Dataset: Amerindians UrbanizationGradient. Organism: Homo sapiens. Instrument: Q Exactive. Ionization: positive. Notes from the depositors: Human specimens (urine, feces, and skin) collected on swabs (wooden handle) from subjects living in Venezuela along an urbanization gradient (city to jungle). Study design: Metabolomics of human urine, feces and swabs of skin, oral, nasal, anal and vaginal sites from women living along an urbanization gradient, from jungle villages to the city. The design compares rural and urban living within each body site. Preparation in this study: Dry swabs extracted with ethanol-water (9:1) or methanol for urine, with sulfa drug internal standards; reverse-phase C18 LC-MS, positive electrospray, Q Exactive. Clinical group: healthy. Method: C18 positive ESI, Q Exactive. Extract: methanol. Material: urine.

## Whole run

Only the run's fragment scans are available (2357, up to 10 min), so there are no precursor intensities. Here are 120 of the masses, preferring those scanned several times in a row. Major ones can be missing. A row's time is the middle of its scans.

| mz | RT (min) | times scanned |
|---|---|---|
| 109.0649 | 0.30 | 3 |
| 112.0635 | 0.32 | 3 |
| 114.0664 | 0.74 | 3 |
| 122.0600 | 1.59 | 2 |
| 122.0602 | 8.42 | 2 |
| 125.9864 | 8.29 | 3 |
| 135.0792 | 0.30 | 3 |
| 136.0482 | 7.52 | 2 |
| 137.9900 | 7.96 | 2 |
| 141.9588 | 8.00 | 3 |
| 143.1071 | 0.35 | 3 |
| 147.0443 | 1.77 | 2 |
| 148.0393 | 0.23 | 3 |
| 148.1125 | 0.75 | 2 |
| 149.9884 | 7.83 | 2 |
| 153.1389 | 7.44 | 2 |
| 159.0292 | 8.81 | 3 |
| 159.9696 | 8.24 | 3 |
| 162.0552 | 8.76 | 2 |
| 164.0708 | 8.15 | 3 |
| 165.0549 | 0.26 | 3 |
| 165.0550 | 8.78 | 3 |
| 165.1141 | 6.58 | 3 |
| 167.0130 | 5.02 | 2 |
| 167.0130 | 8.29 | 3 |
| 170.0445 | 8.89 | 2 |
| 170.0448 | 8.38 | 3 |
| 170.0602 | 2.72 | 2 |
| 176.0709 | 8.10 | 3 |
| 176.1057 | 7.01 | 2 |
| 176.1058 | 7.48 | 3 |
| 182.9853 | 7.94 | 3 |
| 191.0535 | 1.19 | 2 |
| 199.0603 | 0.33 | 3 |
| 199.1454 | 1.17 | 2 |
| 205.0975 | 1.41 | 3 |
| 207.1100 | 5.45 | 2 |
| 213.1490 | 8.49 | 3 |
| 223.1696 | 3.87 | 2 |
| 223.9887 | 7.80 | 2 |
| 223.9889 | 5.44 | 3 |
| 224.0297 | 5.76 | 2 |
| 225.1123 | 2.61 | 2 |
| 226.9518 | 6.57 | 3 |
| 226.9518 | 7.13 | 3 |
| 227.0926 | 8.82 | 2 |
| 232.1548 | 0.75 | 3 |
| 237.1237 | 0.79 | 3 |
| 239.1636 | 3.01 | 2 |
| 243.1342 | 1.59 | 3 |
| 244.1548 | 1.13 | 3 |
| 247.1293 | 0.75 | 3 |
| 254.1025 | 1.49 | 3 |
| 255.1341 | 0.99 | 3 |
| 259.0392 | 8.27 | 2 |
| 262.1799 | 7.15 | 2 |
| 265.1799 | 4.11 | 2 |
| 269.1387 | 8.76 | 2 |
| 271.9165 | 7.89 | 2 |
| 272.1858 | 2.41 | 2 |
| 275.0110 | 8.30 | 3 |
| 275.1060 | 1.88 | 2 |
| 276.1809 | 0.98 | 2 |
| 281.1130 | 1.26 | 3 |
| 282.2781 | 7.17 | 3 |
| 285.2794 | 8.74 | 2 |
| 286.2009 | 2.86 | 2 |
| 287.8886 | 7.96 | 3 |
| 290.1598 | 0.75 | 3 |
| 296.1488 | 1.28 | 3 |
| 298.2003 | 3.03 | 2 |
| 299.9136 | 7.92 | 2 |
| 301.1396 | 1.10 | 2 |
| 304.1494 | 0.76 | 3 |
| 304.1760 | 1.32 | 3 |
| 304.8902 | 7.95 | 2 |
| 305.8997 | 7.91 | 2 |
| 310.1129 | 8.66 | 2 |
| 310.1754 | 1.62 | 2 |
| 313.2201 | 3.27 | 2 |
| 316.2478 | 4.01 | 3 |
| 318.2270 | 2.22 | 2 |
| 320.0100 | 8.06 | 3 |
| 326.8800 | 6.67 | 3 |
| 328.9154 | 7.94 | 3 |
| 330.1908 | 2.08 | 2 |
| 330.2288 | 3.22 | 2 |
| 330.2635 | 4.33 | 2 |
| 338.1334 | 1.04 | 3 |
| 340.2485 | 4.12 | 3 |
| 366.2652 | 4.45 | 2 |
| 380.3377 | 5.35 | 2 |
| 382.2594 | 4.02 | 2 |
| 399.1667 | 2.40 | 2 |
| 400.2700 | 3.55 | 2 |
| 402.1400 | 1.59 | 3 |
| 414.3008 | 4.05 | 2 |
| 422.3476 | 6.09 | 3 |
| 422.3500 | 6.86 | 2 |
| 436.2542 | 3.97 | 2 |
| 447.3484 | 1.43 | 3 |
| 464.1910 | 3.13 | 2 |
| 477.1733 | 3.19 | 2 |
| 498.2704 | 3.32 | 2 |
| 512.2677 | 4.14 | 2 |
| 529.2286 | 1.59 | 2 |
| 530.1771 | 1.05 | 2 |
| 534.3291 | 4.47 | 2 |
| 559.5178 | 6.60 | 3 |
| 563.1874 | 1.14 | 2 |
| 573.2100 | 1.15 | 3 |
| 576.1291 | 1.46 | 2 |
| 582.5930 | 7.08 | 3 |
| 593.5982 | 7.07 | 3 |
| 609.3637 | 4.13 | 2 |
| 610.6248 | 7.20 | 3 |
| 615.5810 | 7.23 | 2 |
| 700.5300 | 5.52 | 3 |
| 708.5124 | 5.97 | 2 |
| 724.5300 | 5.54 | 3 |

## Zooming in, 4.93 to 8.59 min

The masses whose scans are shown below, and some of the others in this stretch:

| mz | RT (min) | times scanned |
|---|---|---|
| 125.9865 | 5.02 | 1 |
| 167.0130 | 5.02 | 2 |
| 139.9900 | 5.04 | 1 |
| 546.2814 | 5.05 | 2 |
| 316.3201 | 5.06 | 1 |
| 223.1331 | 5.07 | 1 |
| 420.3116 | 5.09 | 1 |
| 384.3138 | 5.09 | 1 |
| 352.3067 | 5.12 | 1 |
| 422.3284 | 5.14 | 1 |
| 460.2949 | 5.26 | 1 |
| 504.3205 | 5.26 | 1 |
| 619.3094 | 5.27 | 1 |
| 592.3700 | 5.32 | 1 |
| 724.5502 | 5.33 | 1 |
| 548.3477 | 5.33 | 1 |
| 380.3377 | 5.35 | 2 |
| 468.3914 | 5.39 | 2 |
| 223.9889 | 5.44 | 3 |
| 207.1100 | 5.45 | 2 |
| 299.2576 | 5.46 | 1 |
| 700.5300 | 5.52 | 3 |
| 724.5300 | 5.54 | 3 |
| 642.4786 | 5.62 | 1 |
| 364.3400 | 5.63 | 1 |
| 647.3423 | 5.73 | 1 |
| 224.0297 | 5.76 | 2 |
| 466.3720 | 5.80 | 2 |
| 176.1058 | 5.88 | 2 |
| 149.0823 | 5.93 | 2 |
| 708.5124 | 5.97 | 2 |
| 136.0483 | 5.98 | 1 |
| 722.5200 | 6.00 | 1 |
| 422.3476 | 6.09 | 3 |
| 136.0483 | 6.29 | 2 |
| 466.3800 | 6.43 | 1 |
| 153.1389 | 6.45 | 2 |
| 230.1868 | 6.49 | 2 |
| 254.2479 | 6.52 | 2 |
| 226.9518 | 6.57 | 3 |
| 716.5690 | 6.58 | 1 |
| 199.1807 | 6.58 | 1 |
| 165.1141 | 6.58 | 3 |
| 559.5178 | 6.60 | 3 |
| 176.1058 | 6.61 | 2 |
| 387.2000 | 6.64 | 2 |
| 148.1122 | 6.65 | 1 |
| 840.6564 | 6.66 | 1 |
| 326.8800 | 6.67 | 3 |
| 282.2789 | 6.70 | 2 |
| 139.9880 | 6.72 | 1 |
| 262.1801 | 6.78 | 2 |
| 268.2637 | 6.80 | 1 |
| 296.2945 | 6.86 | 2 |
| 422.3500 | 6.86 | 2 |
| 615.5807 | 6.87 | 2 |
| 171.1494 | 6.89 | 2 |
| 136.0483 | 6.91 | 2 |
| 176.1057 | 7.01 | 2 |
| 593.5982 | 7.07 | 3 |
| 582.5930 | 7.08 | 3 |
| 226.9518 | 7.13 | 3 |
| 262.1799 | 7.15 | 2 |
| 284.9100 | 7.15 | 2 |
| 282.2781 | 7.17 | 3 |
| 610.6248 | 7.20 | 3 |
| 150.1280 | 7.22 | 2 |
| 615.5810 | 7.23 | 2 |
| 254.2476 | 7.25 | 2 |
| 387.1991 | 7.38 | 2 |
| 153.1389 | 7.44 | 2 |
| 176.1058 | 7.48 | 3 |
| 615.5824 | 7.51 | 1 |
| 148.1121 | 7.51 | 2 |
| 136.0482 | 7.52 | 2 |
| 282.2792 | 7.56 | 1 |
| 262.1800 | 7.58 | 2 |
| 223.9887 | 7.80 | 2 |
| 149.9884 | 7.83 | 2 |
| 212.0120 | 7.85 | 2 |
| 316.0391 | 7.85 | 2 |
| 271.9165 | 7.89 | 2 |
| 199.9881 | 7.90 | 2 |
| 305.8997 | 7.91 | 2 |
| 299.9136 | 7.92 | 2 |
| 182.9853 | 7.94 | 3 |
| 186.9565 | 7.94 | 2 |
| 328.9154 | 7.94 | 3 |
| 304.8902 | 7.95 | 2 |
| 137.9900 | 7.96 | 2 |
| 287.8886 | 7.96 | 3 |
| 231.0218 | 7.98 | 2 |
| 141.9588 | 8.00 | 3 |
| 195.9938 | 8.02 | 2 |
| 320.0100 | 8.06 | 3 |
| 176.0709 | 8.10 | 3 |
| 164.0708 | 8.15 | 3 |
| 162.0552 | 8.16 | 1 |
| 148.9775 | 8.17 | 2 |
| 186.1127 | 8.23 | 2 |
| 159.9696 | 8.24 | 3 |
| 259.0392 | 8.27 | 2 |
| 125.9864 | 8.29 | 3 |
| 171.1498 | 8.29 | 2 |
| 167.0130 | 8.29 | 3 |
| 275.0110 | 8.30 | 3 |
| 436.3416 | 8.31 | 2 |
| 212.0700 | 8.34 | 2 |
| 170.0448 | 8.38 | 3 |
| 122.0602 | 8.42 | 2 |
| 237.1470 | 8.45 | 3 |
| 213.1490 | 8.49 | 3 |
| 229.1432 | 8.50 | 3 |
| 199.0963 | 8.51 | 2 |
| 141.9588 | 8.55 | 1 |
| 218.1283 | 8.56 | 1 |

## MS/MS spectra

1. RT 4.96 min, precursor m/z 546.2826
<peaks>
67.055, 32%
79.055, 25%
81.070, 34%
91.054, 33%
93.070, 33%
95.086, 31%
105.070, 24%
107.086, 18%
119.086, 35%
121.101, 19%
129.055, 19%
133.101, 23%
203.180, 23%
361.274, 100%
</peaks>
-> A weak lead: LPS 20:4, C26H44NO9P, [M+H]+. Confidence 0.54.
Annotated peaks: m/z 67.055 C5H7+; m/z 79.055 C6H7+; m/z 81.070 C6H9+; m/z 91.054 C7H7+; m/z 93.070 C7H9+; m/z 95.086 C7H11+; m/z 105.070 C8H9+; m/z 107.086 C8H11+; m/z 119.086 C9H11+; m/z 121.101 C9H13+; m/z 129.055 C6H9O3+; m/z 133.101 C10H13+; m/z 203.180 C15H23+; m/z 361.274 C23H37O3+ (loss of C3H8NO6P)

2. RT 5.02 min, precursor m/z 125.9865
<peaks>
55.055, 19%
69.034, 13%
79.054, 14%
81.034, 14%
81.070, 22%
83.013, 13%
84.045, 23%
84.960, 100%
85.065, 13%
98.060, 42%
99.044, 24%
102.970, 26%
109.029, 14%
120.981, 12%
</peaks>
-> Not annotated.

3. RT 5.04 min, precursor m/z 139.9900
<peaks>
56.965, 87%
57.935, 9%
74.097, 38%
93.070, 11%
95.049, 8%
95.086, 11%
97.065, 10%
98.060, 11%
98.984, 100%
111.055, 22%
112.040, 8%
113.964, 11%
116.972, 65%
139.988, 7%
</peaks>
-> Not annotated.

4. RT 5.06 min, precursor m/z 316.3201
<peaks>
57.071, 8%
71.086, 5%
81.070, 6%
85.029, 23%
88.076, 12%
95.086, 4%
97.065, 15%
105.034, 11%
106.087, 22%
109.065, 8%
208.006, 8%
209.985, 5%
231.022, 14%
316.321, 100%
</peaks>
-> Composition C19H42NO2+; not identified further. Confidence 0.98.
Annotated peaks: m/z 57.071 C4H9+; m/z 71.086 C5H11+; m/z 81.070 C6H9+; m/z 95.086 C7H11+; m/z 97.065 C6H9O+; m/z 316.321 C19H42NO2+ (precursor)

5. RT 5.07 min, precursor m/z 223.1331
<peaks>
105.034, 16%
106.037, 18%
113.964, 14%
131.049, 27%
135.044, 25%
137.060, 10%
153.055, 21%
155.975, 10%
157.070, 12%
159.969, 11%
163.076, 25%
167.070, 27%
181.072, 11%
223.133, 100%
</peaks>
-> Best ion formula, uncertain: C13H19O3+. Confidence 0.70.
Annotated peaks: m/z 105.034 C7H5O+ (loss of C6H14O2); m/z 135.044 C8H7O2+ (loss of C5H12O); m/z 137.060 C8H9O2+ (loss of C5H10O); m/z 153.055 C8H9O3+ (loss of C5H10); m/z 163.076 C10H11O2+ (loss of C3H8O); m/z 167.070 C9H11O3+ (loss of C4H8); m/z 223.133 C13H19O3+ (precursor)

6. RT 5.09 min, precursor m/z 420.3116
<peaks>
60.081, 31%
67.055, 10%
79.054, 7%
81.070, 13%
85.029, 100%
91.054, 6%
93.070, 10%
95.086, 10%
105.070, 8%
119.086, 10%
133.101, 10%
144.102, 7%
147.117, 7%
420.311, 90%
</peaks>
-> A weak lead: CAR 18:4, C25H41NO4, [M+H]+. Confidence 0.53.
Annotated peaks: m/z 60.081 C3H10N+; m/z 67.055 C5H7+; m/z 79.054 C6H7+; m/z 81.070 C6H9+; m/z 85.029 C4H5O2+; m/z 91.054 C7H7+; m/z 93.070 C7H9+; m/z 95.086 C7H11+; m/z 105.070 C8H9+; m/z 119.086 C9H11+; m/z 133.101 C10H13+; m/z 144.102 C7H14NO2+; m/z 147.117 C11H15+; m/z 420.311 C25H42NO4+ (precursor)

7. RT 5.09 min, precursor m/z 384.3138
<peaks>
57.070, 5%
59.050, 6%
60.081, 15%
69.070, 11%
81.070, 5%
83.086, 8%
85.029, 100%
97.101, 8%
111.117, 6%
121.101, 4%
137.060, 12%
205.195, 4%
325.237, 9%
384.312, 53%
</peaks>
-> Fragments with one fitting formula: 111.117 C8H15+, 97.101 C7H13+, 85.029 C4H5O2+, 83.086 C6H11+, 81.070 C6H9+, 69.070 C5H9+, 60.081 C3H10N+, 59.050 C3H7O+.

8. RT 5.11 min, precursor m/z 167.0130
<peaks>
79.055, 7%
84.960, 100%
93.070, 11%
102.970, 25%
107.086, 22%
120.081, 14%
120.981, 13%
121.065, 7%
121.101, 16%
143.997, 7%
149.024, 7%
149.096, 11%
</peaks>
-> Reads as calcium adduct ion (CaC5H7N2O2+). This scan alone may not settle the call. Confidence 0.87.

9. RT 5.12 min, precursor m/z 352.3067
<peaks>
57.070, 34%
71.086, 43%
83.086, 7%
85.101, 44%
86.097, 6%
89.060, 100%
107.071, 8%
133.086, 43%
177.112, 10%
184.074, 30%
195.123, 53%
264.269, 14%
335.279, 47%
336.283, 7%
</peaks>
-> Losses from the precursor: NH3 to 335.279. Fragments with one fitting formula: 133.086 C6H13O3+, 107.071 C4H11O3+, 89.060 C4H9O2+, 86.097 C5H12N+, 85.101 C6H13+, 83.086 C6H11+, 71.086 C5H11+, 57.070 C4H9+.

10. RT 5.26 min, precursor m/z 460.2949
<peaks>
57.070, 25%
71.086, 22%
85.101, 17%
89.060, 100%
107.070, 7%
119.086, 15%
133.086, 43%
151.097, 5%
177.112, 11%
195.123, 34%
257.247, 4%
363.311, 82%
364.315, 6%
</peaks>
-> [M+NH4]+ of C20H42O8S; probably CCCCCCCCCCCCOCCOCCOCCOCCOS(=O)(=O)O or a near isomer. Confidence 0.74. Likely class: Organic sulfuric acids and derivatives.
Annotated peaks: m/z 57.070 C4H9+; m/z 71.086 C5H11+; m/z 85.101 C6H13+; m/z 89.060 C4H9O2+; m/z 107.070 C4H11O3+; m/z 119.086 C9H11+; m/z 133.086 C6H13O3+; m/z 151.097 C6H15O4+; m/z 177.112 C8H17O4+; m/z 195.123 C8H19O5+; m/z 257.247 C16H33O2+; m/z 363.311 C20H43O5+ (loss of H3NO3S)

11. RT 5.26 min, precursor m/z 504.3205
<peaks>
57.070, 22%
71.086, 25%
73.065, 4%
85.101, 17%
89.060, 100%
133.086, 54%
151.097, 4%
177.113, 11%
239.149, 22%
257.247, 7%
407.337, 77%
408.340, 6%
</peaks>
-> [M+NH4]+ of C22H46O9S; probably C12-alkyl-5-ethoxy-sulfate, CCCCCCCCCCCCOCCOCCOCCOCCOCCOS(=O)(=O)O or a near isomer. Confidence 0.73. Likely class: Organic sulfuric acids and derivatives.
Annotated peaks: m/z 57.070 C4H9+; m/z 71.086 C5H11+; m/z 73.065 C4H9O+; m/z 85.101 C6H13+; m/z 89.060 C4H9O2+; m/z 133.086 C6H13O3+; m/z 151.097 C6H15O4+; m/z 177.113 C8H17O4+; m/z 239.149 C10H23O6+; m/z 257.247 C16H33O2+; m/z 407.337 C22H47O6+ (loss of H3NO3S)

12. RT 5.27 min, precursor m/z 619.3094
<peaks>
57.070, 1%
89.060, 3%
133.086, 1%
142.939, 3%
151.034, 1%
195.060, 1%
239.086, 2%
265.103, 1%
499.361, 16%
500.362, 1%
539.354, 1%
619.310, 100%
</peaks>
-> Fragments with one fitting formula: 89.060 C4H9O2+, 57.070 C4H9+.

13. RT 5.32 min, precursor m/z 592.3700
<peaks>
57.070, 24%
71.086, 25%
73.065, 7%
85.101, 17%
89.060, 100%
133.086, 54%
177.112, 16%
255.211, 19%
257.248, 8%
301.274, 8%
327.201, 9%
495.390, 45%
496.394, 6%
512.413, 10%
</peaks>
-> Tentatively CCCCCCCCCCCCOCCOCCOCCOCCOCCOCCOCCOS(=O)(=O)O or a related isomer (C26H54O11S, [M+NH4]+). Confidence 0.55. Likely class: Organic sulfuric acids and derivatives.
Annotated peaks: m/z 57.070 C4H9+; m/z 71.086 C5H11+; m/z 73.065 C4H9O+; m/z 85.101 C6H13+; m/z 89.060 C4H9O2+; m/z 133.086 C6H13O3+; m/z 177.112 C8H17O4+; m/z 255.211 C19H27+; m/z 257.248 C16H33O2+; m/z 301.274 C18H37O3+; m/z 327.201 C14H31O8+; m/z 495.390 C26H55O8+ (loss of H3NO3S)

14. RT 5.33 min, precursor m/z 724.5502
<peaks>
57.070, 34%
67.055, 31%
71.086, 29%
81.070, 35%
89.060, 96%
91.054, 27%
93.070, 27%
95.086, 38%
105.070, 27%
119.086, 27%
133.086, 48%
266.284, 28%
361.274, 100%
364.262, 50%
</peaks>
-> Fragments with one fitting formula: 133.086 C6H13O3+, 119.086 C9H11+, 105.070 C8H9+, 95.086 C7H11+, 93.070 C7H9+, 91.054 C7H7+, 89.060 C4H9O2+, 81.070 C6H9+, 71.086 C5H11+, 67.055 C5H7+, 57.070 C4H9+. Tentative formulas, best first: C38H79NO9P+ 0.15.

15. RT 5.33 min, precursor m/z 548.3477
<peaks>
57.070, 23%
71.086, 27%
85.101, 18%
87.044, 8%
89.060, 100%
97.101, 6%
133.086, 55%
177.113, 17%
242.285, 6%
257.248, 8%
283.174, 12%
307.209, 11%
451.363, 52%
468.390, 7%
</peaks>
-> Tentatively CCCCCCCCCCCCOCCOCCOCCOCCOCCOCCOS(=O)(=O)O or a related isomer (C24H50O10S, [M+NH4]+). Confidence 0.58. Likely class: Organic sulfuric acids and derivatives.
Annotated peaks: m/z 57.070 C4H9+; m/z 71.086 C5H11+; m/z 85.101 C6H13+; m/z 87.044 C4H7O2+; m/z 89.060 C4H9O2+; m/z 97.101 C7H13+; m/z 133.086 C6H13O3+; m/z 177.113 C8H17O4+; m/z 242.285 C16H36N+; m/z 257.248 C16H33O2+; m/z 451.363 C24H51O7+ (loss of H3NO3S)

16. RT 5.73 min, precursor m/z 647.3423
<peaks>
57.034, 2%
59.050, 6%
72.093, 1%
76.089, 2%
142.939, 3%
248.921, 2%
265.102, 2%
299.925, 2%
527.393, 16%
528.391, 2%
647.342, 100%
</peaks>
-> Fragments with one fitting formula: 59.050 C3H7O+, 57.034 C3H5O+.

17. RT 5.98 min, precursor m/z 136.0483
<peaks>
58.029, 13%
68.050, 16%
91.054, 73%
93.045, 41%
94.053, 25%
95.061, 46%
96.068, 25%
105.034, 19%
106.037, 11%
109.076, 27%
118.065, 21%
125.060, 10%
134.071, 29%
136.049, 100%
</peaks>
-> Composition C4H7N3NaO+; not identified further. Another ion of the same compound would help confirm this.

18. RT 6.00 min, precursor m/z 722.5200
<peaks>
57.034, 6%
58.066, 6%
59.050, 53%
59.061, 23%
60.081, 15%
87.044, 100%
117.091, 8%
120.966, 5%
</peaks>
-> Fragments with one fitting formula: 117.091 C6H13O2+, 87.044 C4H7O2+, 60.081 C3H10N+, 59.061 C2H7N2+, 59.050 C3H7O+, 58.066 C3H8N+, 57.034 C3H5O+.

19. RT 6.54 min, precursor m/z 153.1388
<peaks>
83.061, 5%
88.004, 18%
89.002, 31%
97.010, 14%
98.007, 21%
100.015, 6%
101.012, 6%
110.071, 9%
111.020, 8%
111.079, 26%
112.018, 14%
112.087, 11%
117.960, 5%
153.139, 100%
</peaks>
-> Composition C9H17N2+; not identified further. Another ion of the same compound would help confirm this. Some main peaks are unassigned, so the spectrum may be mixed.

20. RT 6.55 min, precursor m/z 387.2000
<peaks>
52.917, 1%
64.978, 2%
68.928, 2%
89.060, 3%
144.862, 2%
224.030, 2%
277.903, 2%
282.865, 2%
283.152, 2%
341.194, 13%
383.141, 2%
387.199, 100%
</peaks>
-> Likely formula C17H32O8 ([M+Na]+, ion C17H32NaO8+). Another ion of the same compound would help confirm this. Confidence 0.72.
Annotated peaks: m/z 89.060 C4H9O2+; m/z 283.152 C13H24NaO5+ (loss of C4H8O3); m/z 341.194 C16H30NaO6+ (loss of CH2O2); m/z 387.199 C17H32NaO8+ (precursor)

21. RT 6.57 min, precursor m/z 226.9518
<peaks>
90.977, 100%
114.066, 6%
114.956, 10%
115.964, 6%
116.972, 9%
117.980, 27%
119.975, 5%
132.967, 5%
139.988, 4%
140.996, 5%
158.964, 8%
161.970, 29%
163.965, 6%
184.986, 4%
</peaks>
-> Likely salt cluster ion. Confidence 0.80.

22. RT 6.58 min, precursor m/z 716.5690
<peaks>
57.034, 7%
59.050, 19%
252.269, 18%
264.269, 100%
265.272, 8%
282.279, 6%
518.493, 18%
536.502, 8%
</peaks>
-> Probably HexCer 34:1;O3, C40H77NO9, as [M+H]+. Confidence 0.70.
Annotated peaks: m/z 57.034 C3H5O+; m/z 59.050 C3H7O+; m/z 252.269 C17H34N+; m/z 264.269 C18H34N+; m/z 282.279 C18H36NO+; m/z 518.493 C34H64NO2+ (loss of C6H14O7); m/z 536.502 C34H66NO3+ (loss of C6H12O6)

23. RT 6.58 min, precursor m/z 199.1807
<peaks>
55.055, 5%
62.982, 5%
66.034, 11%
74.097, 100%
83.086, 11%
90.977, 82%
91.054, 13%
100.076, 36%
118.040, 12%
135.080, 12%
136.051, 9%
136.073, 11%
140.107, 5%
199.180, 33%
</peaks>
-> Likely formula C11H22N2O ([M+H]+, ion C11H23N2O+). Confidence 0.72. Likely class: Organic carbonic acids and derivatives.
Chance of each structure for C11H22N2O [M+H]+: 3-cyclohexyl-1,1-diethylurea, CCN(CC)C(=O)NC1CCCCC1 0.37; not listed 0.63
Annotated peaks: m/z 55.055 C4H7+ (loss of C7H16N2O); m/z 66.034 C4H4N+; m/z 74.097 C4H12N+ (loss of C7H11NO); m/z 83.086 C6H11+ (loss of C5H12N2O); m/z 91.054 C7H7+; m/z 100.076 C5H10NO+ (loss of C6H13N); m/z 140.107 C8H14NO+ (loss of C3H9N); m/z 199.180 C11H23N2O+ (precursor)

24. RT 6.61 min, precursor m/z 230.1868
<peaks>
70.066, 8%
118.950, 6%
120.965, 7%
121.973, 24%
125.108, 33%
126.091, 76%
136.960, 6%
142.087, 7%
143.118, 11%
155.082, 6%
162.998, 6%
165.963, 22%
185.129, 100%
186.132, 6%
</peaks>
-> Best ion formula, uncertain: C11H24N3O2+. Confidence 0.56.
Chance of each structure for C11H20N2O2 [M+NH4]+: N-[3-(2-oxopyrrolidin-1-yl)propyl]butanamide, CCCC(=O)NCCCN1CCCC1=O 0.20; not listed 0.80
Annotated peaks: m/z 70.066 C4H8N+ (loss of C7H16N2O2); m/z 125.108 C7H13N2+ (loss of C4H11NO2); m/z 126.091 C7H12NO+ (loss of C4H12N2O); m/z 142.087 C7H12NO2+ (loss of C4H12N2); m/z 143.118 C7H15N2O+ (loss of C4H9NO); m/z 185.129 C9H17N2O2+ (loss of C2H7N)

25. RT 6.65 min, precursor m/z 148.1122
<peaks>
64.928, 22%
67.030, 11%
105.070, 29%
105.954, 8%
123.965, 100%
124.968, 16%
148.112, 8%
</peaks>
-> Composition C10H14N+; not identified further. This scan alone may not settle the call. Some main peaks are unassigned, so the spectrum may be mixed.

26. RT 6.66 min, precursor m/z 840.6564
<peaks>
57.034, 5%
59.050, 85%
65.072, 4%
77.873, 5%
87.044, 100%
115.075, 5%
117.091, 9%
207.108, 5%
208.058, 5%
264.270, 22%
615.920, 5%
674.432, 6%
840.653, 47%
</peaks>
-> Probably HexCer 40:0;O4, C46H91NO10, as [M+Na]+. Another ion of the same compound would help confirm this. Confidence 0.89.
Annotated peaks: m/z 57.034 C3H5O+; m/z 59.050 C3H7O+; m/z 87.044 C4H7O2+; m/z 115.075 C6H11O2+; m/z 117.091 C6H13O2+; m/z 264.270 C18H34N+; m/z 840.653 C46H91NNaO10+ (precursor)

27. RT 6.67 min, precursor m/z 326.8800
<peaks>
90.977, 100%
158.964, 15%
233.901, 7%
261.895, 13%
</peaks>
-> Likely inorganic or metal-containing ion. Confidence 0.80.

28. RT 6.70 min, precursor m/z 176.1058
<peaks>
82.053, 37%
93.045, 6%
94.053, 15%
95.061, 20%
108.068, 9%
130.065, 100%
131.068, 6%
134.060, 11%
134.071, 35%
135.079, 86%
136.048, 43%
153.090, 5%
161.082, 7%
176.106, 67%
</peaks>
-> Fragments with one fitting formula: 161.082 C8H9N4+, 134.071 C7H8N3+, 130.065 C9H8N+.

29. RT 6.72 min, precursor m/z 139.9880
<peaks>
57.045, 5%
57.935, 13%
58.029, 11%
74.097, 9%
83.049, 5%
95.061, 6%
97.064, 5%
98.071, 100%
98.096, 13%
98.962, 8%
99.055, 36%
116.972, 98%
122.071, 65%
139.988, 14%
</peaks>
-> Likely inorganic or metal-containing ion. This scan alone may not settle the call. Confidence 0.78.

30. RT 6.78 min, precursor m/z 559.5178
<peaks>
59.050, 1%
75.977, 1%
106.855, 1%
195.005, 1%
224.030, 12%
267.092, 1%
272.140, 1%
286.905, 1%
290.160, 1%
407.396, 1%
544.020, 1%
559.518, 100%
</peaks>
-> Composition C34H68N2NaO2+; not identified further. Another ion of the same compound would help confirm this.

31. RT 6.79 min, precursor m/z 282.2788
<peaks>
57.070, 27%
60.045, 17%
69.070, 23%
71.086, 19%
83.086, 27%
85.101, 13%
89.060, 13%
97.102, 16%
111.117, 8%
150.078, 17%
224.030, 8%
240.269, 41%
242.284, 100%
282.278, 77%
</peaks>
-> Best ion formula, uncertain: C18H36NO+. Confidence 0.61.
Chance of each structure for C18H37NO2 [M+H-H2O]+: N-[(2S,3R)-3-hydroxyhexadecan-2-yl]acetamide, CCCCCCCCCCCCCC(O)C(C)NC(C)=O 0.13; N-(16-hydroxyhexadecyl)acetamide, CC(=O)NCCCCCCCCCCCCCCCCO 0.05; N-(1-hydroxyhexadecan-2-yl)acetamide, CCCCCCCCCCCCCCC(CO)NC(C)=O 0.03; not listed 0.79
Annotated peaks: m/z 57.070 C4H9+; m/z 60.045 C2H6NO+; m/z 69.070 C5H9+; m/z 71.086 C5H11+; m/z 83.086 C6H11+ (loss of C12H25NO); m/z 85.101 C6H13+ (loss of C12H23NO); m/z 97.102 C7H13+ (loss of C11H23NO); m/z 111.117 C8H15+ (loss of C10H21NO); m/z 240.269 C16H34N+ (loss of C2H2O); m/z 282.278 C18H36NO+ (precursor)

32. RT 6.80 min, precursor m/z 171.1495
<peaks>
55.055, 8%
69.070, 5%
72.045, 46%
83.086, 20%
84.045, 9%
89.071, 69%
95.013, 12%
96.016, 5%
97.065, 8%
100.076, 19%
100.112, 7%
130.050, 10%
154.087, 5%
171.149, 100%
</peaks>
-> Tentatively 3-Cyclohexyl-1,1-dimethylurea, CN(C)C(=O)NC1CCCCC1 or a related isomer (C9H18N2O, [M+H]+). Confidence 0.58.
Chance of each structure for C9H18N2O [M+H]+: 3-Cyclohexyl-1,1-dimethylurea, CN(C)C(=O)NC1CCCCC1 0.46; not listed 0.54
Annotated peaks: m/z 55.055 C4H7+ (loss of C5H12N2O); m/z 69.070 C5H9+ (loss of C4H10N2O); m/z 72.045 C3H6NO+ (loss of C6H13N); m/z 83.086 C6H11+ (loss of C3H8N2O); m/z 84.045 C4H6NO+ (loss of C5H13N); m/z 89.071 C3H9N2O+ (loss of C6H10); m/z 97.065 C6H9O+ (loss of C3H10N2); m/z 100.076 C5H10NO+ (loss of C4H9N); m/z 100.112 C6H14N+ (loss of C3H5NO); m/z 171.149 C9H19N2O+ (precursor)

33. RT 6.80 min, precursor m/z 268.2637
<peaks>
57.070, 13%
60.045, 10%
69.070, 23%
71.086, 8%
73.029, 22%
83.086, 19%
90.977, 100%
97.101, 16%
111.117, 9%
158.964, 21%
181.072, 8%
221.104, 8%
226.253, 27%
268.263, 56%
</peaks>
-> Best ion formula, uncertain: C17H34NO+.

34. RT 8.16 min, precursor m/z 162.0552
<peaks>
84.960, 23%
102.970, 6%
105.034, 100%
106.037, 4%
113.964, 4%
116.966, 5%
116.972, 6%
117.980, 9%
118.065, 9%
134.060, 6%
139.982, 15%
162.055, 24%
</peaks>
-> Best ion formula, uncertain: C9H8NO2+. Confidence 0.90.
Annotated peaks: m/z 105.034 C7H5O+ (loss of C2H3NO); m/z 118.065 C8H8N+ (loss of CO2); m/z 134.060 C8H8NO+ (loss of CO); m/z 162.055 C9H8NO2+ (precursor)

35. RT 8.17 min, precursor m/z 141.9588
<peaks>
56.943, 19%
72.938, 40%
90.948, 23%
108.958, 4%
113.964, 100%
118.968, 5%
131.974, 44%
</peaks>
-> Likely inorganic or metal-containing ion. Confidence 0.80.

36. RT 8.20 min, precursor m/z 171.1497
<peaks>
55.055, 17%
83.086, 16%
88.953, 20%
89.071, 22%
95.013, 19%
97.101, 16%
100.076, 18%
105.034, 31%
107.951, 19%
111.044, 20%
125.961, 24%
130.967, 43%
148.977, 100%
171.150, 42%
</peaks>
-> Best ion formula, uncertain: C9H19N2O+. This scan alone may not settle the call. Some main peaks are unassigned, so the spectrum may be mixed.

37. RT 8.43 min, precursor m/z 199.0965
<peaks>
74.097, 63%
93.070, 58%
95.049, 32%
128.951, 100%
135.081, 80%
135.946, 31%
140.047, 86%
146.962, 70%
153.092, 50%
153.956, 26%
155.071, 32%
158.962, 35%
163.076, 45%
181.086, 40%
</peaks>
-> Likely formula C10H14O4 ([M+H]+, ion C10H15O4+). This scan alone may not settle the call. Confidence 0.74.
Annotated peaks: m/z 93.070 C7H9+ (loss of C3H6O4); m/z 95.049 C6H7O+ (loss of C4H8O3); m/z 135.081 C9H11O+ (loss of CH2O2 + H2O); m/z 140.047 C7H8O3+•; m/z 153.092 C9H13O2+ (loss of CH2O2); m/z 155.071 C8H11O3+ (loss of C2H4O); m/z 163.076 C10H11O2+ (loss of 2 H2O); m/z 181.086 C10H13O3+ (loss of H2O)

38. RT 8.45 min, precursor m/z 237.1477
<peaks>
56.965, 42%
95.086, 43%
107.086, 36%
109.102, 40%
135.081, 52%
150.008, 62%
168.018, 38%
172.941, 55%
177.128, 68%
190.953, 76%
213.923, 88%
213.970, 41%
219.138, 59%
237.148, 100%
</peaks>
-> Losses from the precursor: H2O to 219.138. Fragments with one fitting formula: 135.081 C9H11O+, 109.102 C8H13+, 107.086 C8H11+, 95.086 C7H11+.

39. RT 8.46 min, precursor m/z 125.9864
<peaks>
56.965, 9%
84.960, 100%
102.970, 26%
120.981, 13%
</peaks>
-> Reads as calcium adduct ion (CaC3H4NO2+). Confidence 0.65.

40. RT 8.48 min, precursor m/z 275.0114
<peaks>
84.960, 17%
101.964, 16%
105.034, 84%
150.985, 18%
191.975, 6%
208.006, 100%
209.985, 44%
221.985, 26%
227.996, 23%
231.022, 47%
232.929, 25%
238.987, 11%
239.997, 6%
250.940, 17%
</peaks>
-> Likely metal adduct ion. Confidence 0.63.

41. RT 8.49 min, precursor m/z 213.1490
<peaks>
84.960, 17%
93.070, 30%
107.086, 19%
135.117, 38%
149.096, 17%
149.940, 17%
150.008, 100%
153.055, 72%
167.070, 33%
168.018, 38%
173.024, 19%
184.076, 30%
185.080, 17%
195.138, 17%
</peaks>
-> Likely formula C12H20O3 ([M+H]+, ion C12H21O3+). Some main peaks are unassigned, so the spectrum may be mixed.

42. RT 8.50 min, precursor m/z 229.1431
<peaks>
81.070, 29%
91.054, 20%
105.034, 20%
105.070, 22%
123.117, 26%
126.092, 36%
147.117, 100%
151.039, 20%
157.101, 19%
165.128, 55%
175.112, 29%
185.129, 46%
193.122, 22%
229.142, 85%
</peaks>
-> Losses from the precursor: 2 H2O to 193.122, 3 H2O to 175.112, CH2O2 + H2O to 165.128. Fragments with one fitting formula: 165.128 C11H17O+, 123.117 C9H15+, 81.070 C6H9+.

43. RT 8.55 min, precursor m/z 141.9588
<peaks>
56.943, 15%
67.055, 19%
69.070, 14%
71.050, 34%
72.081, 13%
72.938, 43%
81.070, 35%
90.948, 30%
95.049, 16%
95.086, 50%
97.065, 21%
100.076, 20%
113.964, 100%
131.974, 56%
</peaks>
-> Reads as iron adduct ion (FeC3H4NO2+). Confidence 0.97.

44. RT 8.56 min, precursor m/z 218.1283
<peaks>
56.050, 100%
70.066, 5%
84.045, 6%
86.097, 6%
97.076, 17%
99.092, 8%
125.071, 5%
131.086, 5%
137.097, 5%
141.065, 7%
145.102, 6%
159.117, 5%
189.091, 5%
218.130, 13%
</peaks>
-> Likely Noramidopyrine, CNc1c(C)n(C)n(-c2ccccc2)c1=O (C12H15N3O, [M+H]+). Confidence 0.85. Likely class: Azoles.
Chance of each structure for C12H15N3O [M+H]+: Noramidopyrine, CNc1c(C)n(C)n(-c2ccccc2)c1=O 0.85; not listed 0.15
Annotated peaks: m/z 56.050 C3H6N+ (loss of C9H10N2O); m/z 70.066 C4H8N+ (loss of C8H8N2O); m/z 84.045 C4H6NO+ (loss of C8H10N2); m/z 86.097 C5H12N+ (loss of C7H4N2O); m/z 97.076 C5H9N2+ (loss of C7H7NO); m/z 99.092 C5H11N2+ (loss of C7H5NO); m/z 125.071 C6H9N2O+ (loss of C6H7N); m/z 131.086 C10H11+ (loss of C2H5N3O); m/z 137.097 C9H13O+ (loss of C3H3N3); m/z 145.102 C11H13+ (loss of CH3N3O); m/z 218.130 C12H16N3O+ (precursor)

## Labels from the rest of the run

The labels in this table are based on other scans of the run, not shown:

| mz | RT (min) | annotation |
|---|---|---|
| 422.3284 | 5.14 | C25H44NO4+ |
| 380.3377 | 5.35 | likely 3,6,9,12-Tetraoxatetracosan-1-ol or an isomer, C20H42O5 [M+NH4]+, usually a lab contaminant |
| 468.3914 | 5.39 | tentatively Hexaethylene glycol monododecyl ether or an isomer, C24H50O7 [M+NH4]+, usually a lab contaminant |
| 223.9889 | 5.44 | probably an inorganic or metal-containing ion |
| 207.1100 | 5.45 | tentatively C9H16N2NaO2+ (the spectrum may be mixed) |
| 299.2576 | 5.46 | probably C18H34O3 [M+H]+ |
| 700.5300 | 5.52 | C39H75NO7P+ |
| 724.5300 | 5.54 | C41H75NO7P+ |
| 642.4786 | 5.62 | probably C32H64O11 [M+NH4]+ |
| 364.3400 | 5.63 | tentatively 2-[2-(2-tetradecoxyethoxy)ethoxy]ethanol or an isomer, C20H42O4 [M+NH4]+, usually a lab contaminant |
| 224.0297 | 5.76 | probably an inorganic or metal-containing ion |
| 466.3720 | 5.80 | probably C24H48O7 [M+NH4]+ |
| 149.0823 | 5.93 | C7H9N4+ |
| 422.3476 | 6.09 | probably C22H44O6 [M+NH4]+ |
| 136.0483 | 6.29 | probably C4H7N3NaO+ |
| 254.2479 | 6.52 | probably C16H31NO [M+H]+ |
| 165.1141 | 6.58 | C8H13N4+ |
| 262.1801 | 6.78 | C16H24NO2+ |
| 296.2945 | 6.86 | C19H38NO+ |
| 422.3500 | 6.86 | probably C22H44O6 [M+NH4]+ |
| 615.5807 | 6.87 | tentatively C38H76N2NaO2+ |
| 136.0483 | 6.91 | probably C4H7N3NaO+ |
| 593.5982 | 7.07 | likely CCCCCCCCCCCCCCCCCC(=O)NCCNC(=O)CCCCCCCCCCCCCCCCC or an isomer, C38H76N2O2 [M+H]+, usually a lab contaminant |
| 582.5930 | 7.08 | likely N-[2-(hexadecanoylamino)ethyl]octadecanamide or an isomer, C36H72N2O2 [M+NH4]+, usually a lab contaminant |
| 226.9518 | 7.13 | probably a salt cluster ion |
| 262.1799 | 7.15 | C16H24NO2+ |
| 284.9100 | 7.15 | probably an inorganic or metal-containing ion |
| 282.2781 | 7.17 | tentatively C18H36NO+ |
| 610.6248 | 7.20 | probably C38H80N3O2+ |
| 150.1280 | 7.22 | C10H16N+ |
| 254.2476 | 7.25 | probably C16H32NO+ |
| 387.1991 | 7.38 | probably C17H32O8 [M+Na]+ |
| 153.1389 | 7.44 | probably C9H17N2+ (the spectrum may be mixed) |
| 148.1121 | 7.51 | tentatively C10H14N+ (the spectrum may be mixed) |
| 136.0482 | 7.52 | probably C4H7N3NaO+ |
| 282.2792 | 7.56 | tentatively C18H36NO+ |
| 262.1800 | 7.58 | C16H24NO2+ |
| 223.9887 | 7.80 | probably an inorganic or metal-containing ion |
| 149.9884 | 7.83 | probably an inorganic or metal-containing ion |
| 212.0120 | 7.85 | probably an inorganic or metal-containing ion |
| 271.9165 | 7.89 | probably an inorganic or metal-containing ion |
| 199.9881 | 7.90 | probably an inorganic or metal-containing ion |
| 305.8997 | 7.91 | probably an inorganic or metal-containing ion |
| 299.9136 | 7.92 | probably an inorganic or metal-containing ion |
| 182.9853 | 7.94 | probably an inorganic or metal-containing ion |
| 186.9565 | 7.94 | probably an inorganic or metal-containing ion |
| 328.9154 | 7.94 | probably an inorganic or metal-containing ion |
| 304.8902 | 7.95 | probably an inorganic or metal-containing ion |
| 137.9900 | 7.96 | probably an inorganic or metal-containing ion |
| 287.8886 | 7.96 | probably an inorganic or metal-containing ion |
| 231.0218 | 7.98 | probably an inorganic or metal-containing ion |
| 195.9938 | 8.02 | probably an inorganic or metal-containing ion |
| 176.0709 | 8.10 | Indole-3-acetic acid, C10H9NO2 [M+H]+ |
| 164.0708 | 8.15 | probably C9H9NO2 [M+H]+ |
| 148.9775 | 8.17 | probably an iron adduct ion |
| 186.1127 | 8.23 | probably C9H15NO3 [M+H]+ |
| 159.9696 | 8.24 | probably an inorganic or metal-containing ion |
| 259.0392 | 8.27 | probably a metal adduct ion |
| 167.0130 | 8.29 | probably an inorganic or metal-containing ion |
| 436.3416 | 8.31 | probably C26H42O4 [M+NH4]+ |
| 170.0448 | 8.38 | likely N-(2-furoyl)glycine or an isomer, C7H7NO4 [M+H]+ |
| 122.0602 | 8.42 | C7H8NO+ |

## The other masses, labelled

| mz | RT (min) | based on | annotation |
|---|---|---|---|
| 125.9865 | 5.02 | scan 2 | unknown |
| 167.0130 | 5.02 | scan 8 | probably a calcium adduct ion |
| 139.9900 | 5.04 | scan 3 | unknown |
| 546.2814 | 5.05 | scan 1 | tentatively LPS 20:4, C26H44NO9P [M+H]+ |
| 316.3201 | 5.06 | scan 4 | C19H42NO2+ |
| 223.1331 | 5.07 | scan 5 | tentatively C13H19O3+ |
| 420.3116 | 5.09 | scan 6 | tentatively CAR 18:4, C25H41NO4 [M+H]+ |
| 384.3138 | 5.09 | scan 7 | unknown |
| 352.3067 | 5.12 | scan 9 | unknown |
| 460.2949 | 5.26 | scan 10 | likely CCCCCCCCCCCCOCCOCCOCCOCCOS(=O)(=O)O or an isomer, C20H42O8S [M+NH4]+, usually a lab contaminant |
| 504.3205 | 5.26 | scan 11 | likely C12-alkyl-5-ethoxy-sulfate or an isomer, C22H46O9S [M+NH4]+, usually a lab contaminant |
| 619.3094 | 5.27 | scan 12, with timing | probably [M+2Na-H]+ of the molecule that gives 592.3700 (tentatively CCCCCCCCCCCCOCCOCCOCCOCCOCCOCCOCCOS(=O)(=O)O or an isomer), usually a lab contaminant |
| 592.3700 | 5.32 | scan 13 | tentatively CCCCCCCCCCCCOCCOCCOCCOCCOCCOCCOCCOS(=O)(=O)O or an isomer, C26H54O11S [M+NH4]+, usually a lab contaminant |
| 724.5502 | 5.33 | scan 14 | unknown |
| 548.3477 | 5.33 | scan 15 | tentatively CCCCCCCCCCCCOCCOCCOCCOCCOCCOCCOS(=O)(=O)O or an isomer, C24H50O10S [M+NH4]+, usually a lab contaminant |
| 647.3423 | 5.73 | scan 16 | unknown |
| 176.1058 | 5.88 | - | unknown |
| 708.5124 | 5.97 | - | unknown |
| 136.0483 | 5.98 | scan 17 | probably C4H7N3NaO+ |
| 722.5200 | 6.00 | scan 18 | unknown |
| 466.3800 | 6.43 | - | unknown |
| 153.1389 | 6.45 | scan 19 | probably C9H17N2+ (the spectrum may be mixed) |
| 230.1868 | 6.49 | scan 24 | tentatively C11H24N3O2+ |
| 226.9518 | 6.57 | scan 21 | probably a salt cluster ion |
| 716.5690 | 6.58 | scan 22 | likely HexCer 34:1;O3, C40H77NO9 [M+H]+ |
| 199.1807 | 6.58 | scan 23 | probably C11H22N2O [M+H]+ |
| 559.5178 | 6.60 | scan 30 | probably C34H68N2NaO2+ |
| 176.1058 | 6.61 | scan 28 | unknown |
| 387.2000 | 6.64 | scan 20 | probably C17H32O8 [M+Na]+ |
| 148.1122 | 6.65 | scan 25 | probably C10H14N+ (the spectrum may be mixed) |
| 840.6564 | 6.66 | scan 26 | likely HexCer 40:0;O4, C46H91NO10 [M+Na]+ |
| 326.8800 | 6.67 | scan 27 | probably an inorganic or metal-containing ion |
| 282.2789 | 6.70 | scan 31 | tentatively C18H36NO+ |
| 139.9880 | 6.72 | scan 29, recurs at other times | probably an inorganic or metal-containing ion (perhaps background, or a peak's tail) |
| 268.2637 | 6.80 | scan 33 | tentatively C17H34NO+ |
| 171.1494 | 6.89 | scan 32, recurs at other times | tentatively 3-Cyclohexyl-1,1-dimethylurea or an isomer, C9H18N2O [M+H]+ (perhaps background, or a peak's tail) |
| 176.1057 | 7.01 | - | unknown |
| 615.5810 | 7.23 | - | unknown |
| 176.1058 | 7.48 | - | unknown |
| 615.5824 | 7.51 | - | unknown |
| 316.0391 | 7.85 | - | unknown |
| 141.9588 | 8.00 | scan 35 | probably an inorganic or metal-containing ion |
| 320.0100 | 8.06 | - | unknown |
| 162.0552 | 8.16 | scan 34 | tentatively C9H8NO2+ |
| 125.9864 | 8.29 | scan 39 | probably a calcium adduct ion |
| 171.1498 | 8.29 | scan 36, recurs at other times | tentatively C9H19N2O+ (the spectrum may be mixed) (perhaps background, or a peak's tail) |
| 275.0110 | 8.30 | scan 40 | probably a metal adduct ion |
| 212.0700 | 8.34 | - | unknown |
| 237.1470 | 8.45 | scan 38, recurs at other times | unknown (perhaps background, or a peak's tail) |
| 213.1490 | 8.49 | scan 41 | probably C12H20O3 [M+H]+ (the spectrum may be mixed) |
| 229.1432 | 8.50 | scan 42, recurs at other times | unknown (perhaps background, or a peak's tail) |
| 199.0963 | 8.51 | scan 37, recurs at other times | probably C10H14O4 [M+H]+ (perhaps background, or a peak's tail) |
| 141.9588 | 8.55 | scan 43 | probably an iron adduct ion |
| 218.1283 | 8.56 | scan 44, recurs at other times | likely Noramidopyrine, C12H15N3O [M+H]+ (perhaps background, or a peak's tail) |

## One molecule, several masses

- At 5.32 min, 2 masses probably come from one molecule, tentatively CCCCCCCCCCCCOCCOCCOCCOCCOCCOCCOCCOS(=O)(=O)O or an isomer (C26H54O11S), usually a lab contaminant: 592.3700 [M+NH4]+ and 619.3094 [M+2Na-H]+.